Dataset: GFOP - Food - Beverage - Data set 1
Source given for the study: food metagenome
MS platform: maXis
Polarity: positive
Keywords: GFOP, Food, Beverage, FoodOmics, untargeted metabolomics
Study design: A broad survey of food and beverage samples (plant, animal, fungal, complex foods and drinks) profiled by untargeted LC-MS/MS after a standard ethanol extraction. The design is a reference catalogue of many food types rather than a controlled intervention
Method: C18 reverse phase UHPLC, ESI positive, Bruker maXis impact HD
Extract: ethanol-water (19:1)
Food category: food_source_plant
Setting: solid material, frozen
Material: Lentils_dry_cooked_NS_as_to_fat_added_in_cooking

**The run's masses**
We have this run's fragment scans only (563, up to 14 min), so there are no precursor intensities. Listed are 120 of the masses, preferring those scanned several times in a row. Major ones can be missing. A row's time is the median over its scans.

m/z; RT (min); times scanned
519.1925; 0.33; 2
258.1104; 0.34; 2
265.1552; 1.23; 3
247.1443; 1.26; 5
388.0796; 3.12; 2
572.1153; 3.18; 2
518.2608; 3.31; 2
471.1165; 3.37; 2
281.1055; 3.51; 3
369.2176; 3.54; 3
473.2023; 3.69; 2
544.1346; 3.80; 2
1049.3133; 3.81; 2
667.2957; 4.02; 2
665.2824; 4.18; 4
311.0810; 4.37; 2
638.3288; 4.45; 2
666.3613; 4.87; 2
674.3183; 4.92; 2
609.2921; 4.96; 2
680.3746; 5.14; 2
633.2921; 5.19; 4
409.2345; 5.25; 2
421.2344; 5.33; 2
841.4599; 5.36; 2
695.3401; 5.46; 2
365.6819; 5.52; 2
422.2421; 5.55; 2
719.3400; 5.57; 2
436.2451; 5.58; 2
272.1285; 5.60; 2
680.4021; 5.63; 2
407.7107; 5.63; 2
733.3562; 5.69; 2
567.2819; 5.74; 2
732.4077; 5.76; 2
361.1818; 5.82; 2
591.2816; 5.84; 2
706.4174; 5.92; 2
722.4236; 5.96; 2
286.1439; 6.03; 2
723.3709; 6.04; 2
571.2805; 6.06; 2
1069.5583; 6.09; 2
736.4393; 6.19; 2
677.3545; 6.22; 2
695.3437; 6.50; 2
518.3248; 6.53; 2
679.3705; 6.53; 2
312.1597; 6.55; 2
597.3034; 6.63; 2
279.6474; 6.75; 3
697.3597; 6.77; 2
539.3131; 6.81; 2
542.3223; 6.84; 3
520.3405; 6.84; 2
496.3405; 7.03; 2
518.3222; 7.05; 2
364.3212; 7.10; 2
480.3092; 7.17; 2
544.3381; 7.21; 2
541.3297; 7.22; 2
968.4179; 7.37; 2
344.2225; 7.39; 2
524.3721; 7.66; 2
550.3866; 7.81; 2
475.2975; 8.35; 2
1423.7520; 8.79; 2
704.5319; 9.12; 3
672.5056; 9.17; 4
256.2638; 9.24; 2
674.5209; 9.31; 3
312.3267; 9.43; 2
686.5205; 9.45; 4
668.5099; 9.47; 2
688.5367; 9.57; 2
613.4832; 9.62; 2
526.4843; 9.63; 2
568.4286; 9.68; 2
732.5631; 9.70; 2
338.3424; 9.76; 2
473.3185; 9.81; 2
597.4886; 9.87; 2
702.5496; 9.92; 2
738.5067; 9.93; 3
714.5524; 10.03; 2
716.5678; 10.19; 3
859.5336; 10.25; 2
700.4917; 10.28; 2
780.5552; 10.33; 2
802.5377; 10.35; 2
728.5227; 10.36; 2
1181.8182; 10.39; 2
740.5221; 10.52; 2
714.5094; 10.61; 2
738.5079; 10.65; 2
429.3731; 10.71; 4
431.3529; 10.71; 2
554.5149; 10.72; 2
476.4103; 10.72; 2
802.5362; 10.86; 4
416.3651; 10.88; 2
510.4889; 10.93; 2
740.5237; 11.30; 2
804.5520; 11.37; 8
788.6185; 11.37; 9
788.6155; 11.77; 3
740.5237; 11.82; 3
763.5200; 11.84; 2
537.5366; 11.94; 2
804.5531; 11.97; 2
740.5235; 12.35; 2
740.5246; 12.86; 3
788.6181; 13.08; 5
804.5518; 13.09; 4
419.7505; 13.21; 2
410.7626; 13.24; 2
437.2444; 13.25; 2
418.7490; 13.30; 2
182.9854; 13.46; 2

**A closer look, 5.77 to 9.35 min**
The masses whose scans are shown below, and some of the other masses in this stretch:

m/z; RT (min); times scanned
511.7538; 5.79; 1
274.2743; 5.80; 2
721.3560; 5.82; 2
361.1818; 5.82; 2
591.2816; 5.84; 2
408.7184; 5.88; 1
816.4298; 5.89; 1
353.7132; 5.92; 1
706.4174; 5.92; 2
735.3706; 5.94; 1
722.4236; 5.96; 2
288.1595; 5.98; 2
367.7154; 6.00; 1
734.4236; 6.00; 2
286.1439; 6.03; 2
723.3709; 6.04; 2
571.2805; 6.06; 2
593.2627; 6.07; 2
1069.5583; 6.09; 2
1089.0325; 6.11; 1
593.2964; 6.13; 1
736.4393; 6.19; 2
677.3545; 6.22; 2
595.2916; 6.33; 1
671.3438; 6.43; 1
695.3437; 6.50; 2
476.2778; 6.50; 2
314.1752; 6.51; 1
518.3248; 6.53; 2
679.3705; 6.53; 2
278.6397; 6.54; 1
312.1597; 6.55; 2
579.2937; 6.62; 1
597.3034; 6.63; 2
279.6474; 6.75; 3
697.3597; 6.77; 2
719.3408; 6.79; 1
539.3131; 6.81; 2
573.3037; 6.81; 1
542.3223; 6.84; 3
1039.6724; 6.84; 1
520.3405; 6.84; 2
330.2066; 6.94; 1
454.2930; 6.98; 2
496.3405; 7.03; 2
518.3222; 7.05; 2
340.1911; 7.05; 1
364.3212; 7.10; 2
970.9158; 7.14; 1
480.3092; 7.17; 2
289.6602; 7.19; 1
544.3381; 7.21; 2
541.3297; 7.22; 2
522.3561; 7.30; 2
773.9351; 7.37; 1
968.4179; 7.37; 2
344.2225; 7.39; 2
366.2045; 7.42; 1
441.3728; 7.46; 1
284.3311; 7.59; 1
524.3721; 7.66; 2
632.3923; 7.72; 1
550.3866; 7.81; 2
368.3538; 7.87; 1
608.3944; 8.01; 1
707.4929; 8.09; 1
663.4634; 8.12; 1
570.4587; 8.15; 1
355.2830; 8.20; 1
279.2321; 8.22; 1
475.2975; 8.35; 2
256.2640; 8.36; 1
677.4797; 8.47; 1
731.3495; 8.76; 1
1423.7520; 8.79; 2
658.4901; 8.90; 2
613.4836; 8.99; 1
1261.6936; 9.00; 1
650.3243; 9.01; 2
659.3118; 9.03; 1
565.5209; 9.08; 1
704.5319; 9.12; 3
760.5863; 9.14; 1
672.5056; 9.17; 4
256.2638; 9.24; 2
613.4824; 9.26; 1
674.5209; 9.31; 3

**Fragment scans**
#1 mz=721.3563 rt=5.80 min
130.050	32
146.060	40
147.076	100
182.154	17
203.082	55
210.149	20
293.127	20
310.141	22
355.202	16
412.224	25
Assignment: Small ions: 147.076 C5H11N2O3+, 146.060 C9H8NO+, 130.050 C5H8NO3+. Ranked ion formulas (unconfirmed): C37H49N6O9+ 0.21.

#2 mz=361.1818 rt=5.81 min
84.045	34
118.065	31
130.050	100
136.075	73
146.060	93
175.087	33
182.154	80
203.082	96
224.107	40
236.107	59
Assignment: Small ions: 136.075 C8H10NO+, 130.050 C5H8NO3+, 118.065 C8H8N+, 84.045 C4H6NO+. Possible markers: 136.075 (tyrosine immonium), 84.045 (glutamate or glutamine fragment).

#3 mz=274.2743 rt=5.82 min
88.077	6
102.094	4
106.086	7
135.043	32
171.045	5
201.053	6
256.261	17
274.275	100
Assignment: The ion is C16H36NO2+. A better scan would help confirm this.

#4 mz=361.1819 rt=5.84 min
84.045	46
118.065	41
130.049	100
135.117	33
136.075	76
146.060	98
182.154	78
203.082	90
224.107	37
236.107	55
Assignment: Small ions: 135.117 C10H15+, 118.065 C8H8N+.

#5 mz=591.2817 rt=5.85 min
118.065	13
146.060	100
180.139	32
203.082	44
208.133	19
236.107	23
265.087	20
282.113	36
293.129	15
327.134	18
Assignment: Ion formula probably C32H39N4O7+.

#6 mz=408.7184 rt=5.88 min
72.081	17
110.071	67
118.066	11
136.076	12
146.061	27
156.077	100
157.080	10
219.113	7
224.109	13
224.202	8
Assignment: Small ions: 156.077 C6H10N3O2+, 136.076 C8H10NO+, 110.071 C5H8N3+, 72.081 C4H10N+. Possible markers: 110.071 (histidine immonium).

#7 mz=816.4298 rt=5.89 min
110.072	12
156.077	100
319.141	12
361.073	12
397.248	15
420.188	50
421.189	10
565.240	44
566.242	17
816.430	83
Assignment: Small ions: 156.077 C6H10N3O2+, 110.072 C5H8N3+.

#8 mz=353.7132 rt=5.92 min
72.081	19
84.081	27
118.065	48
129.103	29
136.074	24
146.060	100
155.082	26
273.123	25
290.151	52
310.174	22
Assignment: Small ions: 129.103 C6H13N2O+, 84.081 C5H10N+, 72.081 C4H10N+. Possible markers: 84.081 (lysine or pipecolate immonium).

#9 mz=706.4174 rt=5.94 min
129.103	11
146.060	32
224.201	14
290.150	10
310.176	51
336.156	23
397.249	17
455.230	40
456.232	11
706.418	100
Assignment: Small ions: 129.103 C6H13N2O+.

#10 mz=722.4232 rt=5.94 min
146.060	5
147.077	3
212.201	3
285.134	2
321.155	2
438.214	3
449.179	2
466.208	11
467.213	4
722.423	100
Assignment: Small ions: 147.077 C5H11N2O3+.

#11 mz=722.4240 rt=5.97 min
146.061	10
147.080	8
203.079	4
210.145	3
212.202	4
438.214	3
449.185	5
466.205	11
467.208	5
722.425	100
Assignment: Unknown.

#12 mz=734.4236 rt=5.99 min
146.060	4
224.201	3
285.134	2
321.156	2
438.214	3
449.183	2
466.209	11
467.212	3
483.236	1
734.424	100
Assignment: Ranked ion formulas (unconfirmed): C38H60N3O11+ 0.51. Assuming C38H60N3O11+: fragment formulas: 466.209 C23H32NO9+, 146.060 C9H8NO+.

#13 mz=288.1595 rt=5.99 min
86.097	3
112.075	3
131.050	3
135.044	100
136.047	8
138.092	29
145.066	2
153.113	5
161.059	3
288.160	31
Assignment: Fragment formulas: 138.092 C8H12NO+, 135.044 C8H7O2+, 131.050 C9H7O+. Neutral formula C17H21NO3 ([M+H]+); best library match Piperanine, SMILES O=C(C=CCCc1ccc2c(c1)OCO2)N1CCCCC1. Regioisomers cannot be ruled out by MS2. Belongs to Organoheterocyclic compounds > Benzodioxoles.

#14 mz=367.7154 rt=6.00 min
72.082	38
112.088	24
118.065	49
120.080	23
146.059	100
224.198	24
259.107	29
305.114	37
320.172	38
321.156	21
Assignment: Small ions: 112.088 C5H10N3+.

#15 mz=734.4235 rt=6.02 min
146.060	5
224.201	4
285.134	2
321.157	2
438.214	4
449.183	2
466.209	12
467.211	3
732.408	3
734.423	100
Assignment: Small ions: 146.060 C9H8NO+. Ranked ion formulas (unconfirmed): C38H60N3O11+ 0.09.

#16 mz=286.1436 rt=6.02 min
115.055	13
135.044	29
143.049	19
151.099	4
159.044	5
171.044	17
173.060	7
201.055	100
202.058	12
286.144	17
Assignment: Neutral losses: C5H11N (piperidine) to 201.055. Neutral formula C17H19NO3 ([M+H]+); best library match Piperine, SMILES O=C(C=CC=Cc1ccc2c(c1)OCO2)N1CCCCC1. (Alkaloids and derivatives)

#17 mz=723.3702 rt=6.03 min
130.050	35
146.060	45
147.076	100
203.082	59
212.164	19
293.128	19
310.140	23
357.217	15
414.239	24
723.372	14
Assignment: Small ions: 147.076 C5H11N2O3+, 130.050 C5H8NO3+.

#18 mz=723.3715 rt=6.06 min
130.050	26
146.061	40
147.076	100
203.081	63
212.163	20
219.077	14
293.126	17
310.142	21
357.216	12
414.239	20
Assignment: Small ions: 147.076 C5H11N2O3+, 130.050 C5H8NO3+.

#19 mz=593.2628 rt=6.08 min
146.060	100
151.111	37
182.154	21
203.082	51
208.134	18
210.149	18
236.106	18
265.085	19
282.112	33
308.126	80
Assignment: Appears at about the same time as scan 16, and together they fit one molecule, C17H19NO3, as [M+H]+ there and [2M+Na]+ here. So this ion is probably C34H38N2NaO6+.

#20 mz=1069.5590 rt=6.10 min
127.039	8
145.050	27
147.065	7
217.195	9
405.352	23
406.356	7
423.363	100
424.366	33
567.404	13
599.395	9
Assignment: [M+H]+ of C54H84O21; probably Soyasaponin bg, CC1=C(O)C(=O)CC(OC2CC(C)(C)CC3C4=CCC5C6(C)CCC(OC7OC(C(=O)O)C(O)C(O)C7OC7OC(CO)C(O)C(O)C7OC7OC(C)C(O)C(O)C7O)C(C)(CO)C6CCC5(C)C4(C)CCC23C)O1 or a near isomer.

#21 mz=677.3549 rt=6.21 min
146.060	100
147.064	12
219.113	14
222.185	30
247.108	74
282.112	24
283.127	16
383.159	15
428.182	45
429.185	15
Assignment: Unknown.

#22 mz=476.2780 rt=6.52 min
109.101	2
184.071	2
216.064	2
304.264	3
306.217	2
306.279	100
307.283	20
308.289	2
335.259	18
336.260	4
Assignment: Precursor loses C2H8NO4P to 335.259. Peaks explained: 335.259 C21H35O3+, 306.279 C20H36NO+. Likely the lipid LPE 18:3 (C23H42NO7P, [M+H]+).

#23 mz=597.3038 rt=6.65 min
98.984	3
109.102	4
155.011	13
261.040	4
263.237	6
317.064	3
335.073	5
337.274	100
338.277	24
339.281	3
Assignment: Fragment formulas: 337.274 C21H37O3+, 263.237 C18H31O+, 155.011 C3H8O5P+. Tentatively the lipid LPI 18:2 (C27H49O12P, [M+H]+).

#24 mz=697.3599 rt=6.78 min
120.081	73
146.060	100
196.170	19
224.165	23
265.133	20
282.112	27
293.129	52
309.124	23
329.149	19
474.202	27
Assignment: Ion formula probably C40H49N4O7+.

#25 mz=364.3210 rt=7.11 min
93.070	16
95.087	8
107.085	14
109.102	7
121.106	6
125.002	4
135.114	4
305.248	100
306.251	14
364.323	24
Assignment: Precursor loses C3H9N to 305.248. Small ions: 109.102 C8H13+, 93.070 C7H9+. Ranked ion formulas (unconfirmed): C23H42NO2+ 0.49.

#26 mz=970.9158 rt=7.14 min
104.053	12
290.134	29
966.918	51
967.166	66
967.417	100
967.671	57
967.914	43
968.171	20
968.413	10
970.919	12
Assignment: Unassigned.

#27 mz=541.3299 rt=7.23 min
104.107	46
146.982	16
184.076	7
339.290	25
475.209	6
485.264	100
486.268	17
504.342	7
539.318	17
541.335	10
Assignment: Small ions: 104.107 C5H14NO+. Possible markers: 104.107 (choline).

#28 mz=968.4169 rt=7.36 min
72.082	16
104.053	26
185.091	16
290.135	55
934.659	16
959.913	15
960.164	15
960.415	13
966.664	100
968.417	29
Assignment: Unassigned.

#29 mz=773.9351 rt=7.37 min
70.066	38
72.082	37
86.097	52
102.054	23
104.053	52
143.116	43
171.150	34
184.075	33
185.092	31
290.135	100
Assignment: Small ions: 86.097 C5H12N+.

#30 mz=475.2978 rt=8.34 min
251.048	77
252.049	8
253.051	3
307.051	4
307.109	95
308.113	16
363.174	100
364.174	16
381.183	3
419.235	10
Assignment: Assigned product ions: 419.235 C24H36O4P+, 307.109 C16H20O4P+, 251.048 C12H12O4P+. Ion C28H44O4P+, likely [M+H]+ of C28H43O4P; structure open. Likely class: Organic phosphoric acids and derivatives.

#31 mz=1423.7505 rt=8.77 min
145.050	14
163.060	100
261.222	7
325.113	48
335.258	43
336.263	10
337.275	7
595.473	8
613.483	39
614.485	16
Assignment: Small ions: 163.060 C6H11O5+, 145.050 C6H9O4+. Possible markers: 163.060 (hexose oxonium).

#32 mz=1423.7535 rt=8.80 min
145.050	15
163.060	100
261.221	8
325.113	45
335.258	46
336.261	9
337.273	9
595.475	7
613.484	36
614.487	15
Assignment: Small ions: 163.060 C6H11O5+, 145.050 C6H9O4+. Possible markers: 163.060 (hexose oxonium).

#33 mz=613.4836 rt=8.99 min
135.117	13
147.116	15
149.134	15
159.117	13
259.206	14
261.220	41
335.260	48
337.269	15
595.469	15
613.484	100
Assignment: Assigned ions: 259.206 C18H27O+, 147.116 C11H15+. The ion is C39H65O5+.

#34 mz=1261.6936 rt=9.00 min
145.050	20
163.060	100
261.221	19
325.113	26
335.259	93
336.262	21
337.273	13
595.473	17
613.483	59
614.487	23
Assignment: Small ions: 163.060 C6H11O5+, 145.050 C6H9O4+. Possible markers: 163.060 (hexose oxonium).

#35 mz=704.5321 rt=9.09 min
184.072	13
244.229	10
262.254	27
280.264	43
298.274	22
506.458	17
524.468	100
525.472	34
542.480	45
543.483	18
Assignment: Precursor loses C6H10O5 to 542.480, C6H12O6 to 524.468. Tentatively the lipid HexCer 32:1;O4 (C38H73NO10, [M+H]+).

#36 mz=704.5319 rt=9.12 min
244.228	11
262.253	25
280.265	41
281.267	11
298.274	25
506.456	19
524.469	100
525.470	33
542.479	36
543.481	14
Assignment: Precursor loses C6H10O5 to 542.479, C6H12O6 to 524.469. Tentatively the lipid HexCer 32:1;O4 (C38H73NO10, [M+H]+).

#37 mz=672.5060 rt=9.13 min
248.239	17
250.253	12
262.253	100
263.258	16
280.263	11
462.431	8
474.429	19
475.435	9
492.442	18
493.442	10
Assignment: Precursor loses C6H12O6 to 492.442. Assigned product ions: 492.442 C31H58NO3+, 262.253 C18H32N+, 250.253 C17H32N+, 248.239 C17H30N+. Likely the lipid HexCer 31:2;O3 (C37H69NO9, [M+H]+).

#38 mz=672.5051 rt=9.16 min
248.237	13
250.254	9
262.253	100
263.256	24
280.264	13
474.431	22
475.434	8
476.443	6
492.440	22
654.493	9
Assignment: Precursor loses C6H12O6 to 492.440. Fragments: 474.431 C31H56NO2+, 280.264 C18H34NO+, 262.253 C18H32N+, 248.237 C17H30N+. Likely the lipid HexCer 31:2;O3 (C37H69NO9, [M+H]+).

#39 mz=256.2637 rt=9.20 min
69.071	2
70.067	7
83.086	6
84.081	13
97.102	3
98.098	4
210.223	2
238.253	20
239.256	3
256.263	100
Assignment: Ion C16H34NO+, likely [M+H]+ of C16H33NO; structure open.

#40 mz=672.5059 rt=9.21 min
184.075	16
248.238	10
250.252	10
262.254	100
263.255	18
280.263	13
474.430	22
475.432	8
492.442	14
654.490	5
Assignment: Precursor loses C6H12O6 to 492.442. Fragments: 492.442 C31H58NO3+, 474.430 C31H56NO2+, 262.254 C18H32N+. Likely the lipid HexCer 31:2;O3 (C37H69NO9, [M+H]+).

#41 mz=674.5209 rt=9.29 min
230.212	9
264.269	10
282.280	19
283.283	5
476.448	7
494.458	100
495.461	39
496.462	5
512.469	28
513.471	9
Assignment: Ion C37H72NO9+, likely [M+H]+ of C37H71NO9; structure open. Likely class: Sphingolipids.

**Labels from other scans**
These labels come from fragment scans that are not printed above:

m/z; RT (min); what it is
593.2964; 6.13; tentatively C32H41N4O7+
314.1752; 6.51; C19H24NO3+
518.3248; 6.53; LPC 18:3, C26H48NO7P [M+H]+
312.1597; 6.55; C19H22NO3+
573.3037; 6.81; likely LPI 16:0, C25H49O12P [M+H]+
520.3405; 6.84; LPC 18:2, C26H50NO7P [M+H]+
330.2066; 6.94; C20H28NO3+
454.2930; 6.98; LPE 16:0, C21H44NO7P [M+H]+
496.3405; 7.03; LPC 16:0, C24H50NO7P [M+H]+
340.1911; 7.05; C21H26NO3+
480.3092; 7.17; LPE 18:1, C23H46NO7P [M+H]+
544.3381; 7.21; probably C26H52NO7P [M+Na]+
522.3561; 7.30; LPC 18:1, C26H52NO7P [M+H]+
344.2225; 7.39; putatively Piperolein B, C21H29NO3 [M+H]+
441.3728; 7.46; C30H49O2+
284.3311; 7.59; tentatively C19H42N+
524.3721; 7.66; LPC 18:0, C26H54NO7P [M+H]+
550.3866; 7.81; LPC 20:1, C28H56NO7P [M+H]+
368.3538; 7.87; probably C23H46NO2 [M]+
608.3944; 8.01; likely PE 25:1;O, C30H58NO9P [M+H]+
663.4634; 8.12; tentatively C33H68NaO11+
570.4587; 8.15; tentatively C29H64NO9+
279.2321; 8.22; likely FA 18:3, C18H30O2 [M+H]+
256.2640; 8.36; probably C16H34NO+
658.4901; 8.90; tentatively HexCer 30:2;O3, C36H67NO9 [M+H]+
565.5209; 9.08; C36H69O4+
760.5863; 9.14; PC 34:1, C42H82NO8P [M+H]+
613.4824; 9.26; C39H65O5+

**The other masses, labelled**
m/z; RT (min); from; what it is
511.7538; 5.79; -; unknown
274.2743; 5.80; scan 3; probably C16H36NO2+
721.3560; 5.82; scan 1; unknown
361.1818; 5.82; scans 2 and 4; unknown
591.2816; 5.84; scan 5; tentatively C32H39N4O7+
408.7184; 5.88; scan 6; unknown
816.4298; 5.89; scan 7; unknown
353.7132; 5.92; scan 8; unknown
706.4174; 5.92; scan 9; unknown
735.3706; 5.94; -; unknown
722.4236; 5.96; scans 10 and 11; unknown
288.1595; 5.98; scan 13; putatively Piperanine, C17H21NO3 [M+H]+
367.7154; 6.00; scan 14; unknown
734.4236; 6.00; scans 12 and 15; unknown
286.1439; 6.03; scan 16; putatively Piperine, C17H19NO3 [M+H]+
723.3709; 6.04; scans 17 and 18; unknown
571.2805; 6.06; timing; probably [2M+H]+ of the molecule that gives 286.1439 (putatively Piperine)
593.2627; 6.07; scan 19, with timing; probably [2M+Na]+ of the molecule that gives 286.1439 (putatively Piperine)
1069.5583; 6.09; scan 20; likely Soyasaponin bg or an isomer, C54H84O21 [M+H]+
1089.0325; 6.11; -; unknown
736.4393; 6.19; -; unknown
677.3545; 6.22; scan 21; unknown
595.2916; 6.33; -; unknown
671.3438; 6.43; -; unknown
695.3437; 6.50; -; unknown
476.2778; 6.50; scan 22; likely LPE 18:3, C23H42NO7P [M+H]+
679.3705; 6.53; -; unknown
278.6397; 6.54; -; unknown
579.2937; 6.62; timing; probably [M+H-H2O]+ of the molecule that gives 597.3034 (tentatively LPI 18:2)
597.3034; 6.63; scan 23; tentatively LPI 18:2, C27H49O12P [M+H]+
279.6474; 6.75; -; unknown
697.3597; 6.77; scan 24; tentatively C40H49N4O7+
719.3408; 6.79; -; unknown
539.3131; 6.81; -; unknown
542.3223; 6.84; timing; probably [M+Na]+ of the molecule that gives 520.3405 (LPC 18:2)
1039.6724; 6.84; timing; probably [2M+H]+ of the molecule that gives 520.3405 (LPC 18:2)
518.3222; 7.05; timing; probably [M+Na]+ of the molecule that gives 496.3405 (LPC 16:0)
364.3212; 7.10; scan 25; unknown
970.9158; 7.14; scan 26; unknown
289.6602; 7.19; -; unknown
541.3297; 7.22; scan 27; unknown
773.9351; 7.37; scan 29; unknown
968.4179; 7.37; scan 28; unknown
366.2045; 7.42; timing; probably [M+Na]+ of the molecule that gives 344.2225 (putatively Piperolein B)
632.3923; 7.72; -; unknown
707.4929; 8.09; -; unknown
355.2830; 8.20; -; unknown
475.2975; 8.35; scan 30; probably C28H43O4P [M+H]+
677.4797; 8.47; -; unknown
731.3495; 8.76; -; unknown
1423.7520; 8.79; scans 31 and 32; unknown
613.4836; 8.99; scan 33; probably C39H65O5+
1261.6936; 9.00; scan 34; unknown
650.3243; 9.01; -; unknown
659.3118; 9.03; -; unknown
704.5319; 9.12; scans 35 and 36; tentatively HexCer 32:1;O4, C38H73NO10 [M+H]+
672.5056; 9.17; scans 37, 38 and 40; likely HexCer 31:2;O3, C37H69NO9 [M+H]+
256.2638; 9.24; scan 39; probably C16H33NO [M+H]+
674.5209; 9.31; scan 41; probably C37H71NO9 [M+H]+

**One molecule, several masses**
- At 6.03 min, 3 masses probably come from one molecule, putatively Piperine (C17H19NO3): 286.1439 [M+H]+, 571.2805 [2M+H]+ and 593.2627 [2M+Na]+.
- At 6.63 min, 2 masses probably come from one molecule, tentatively LPI 18:2 (C27H49O12P): 597.3034 [M+H]+ and 579.2937 [M+H-H2O]+.
- At 6.84 min, 3 masses probably come from one molecule, LPC 18:2 (C26H50NO7P): 520.3405 [M+H]+, 542.3223 [M+Na]+ and 1039.6724 [2M+H]+.
- At 7.03 min, 2 masses probably come from one molecule, LPC 16:0 (C24H50NO7P): 496.3405 [M+H]+ and 518.3222 [M+Na]+.
- At 7.39 min, 2 masses probably come from one molecule, putatively Piperolein B (C21H29NO3): 344.2225 [M+H]+ and 366.2045 [M+Na]+.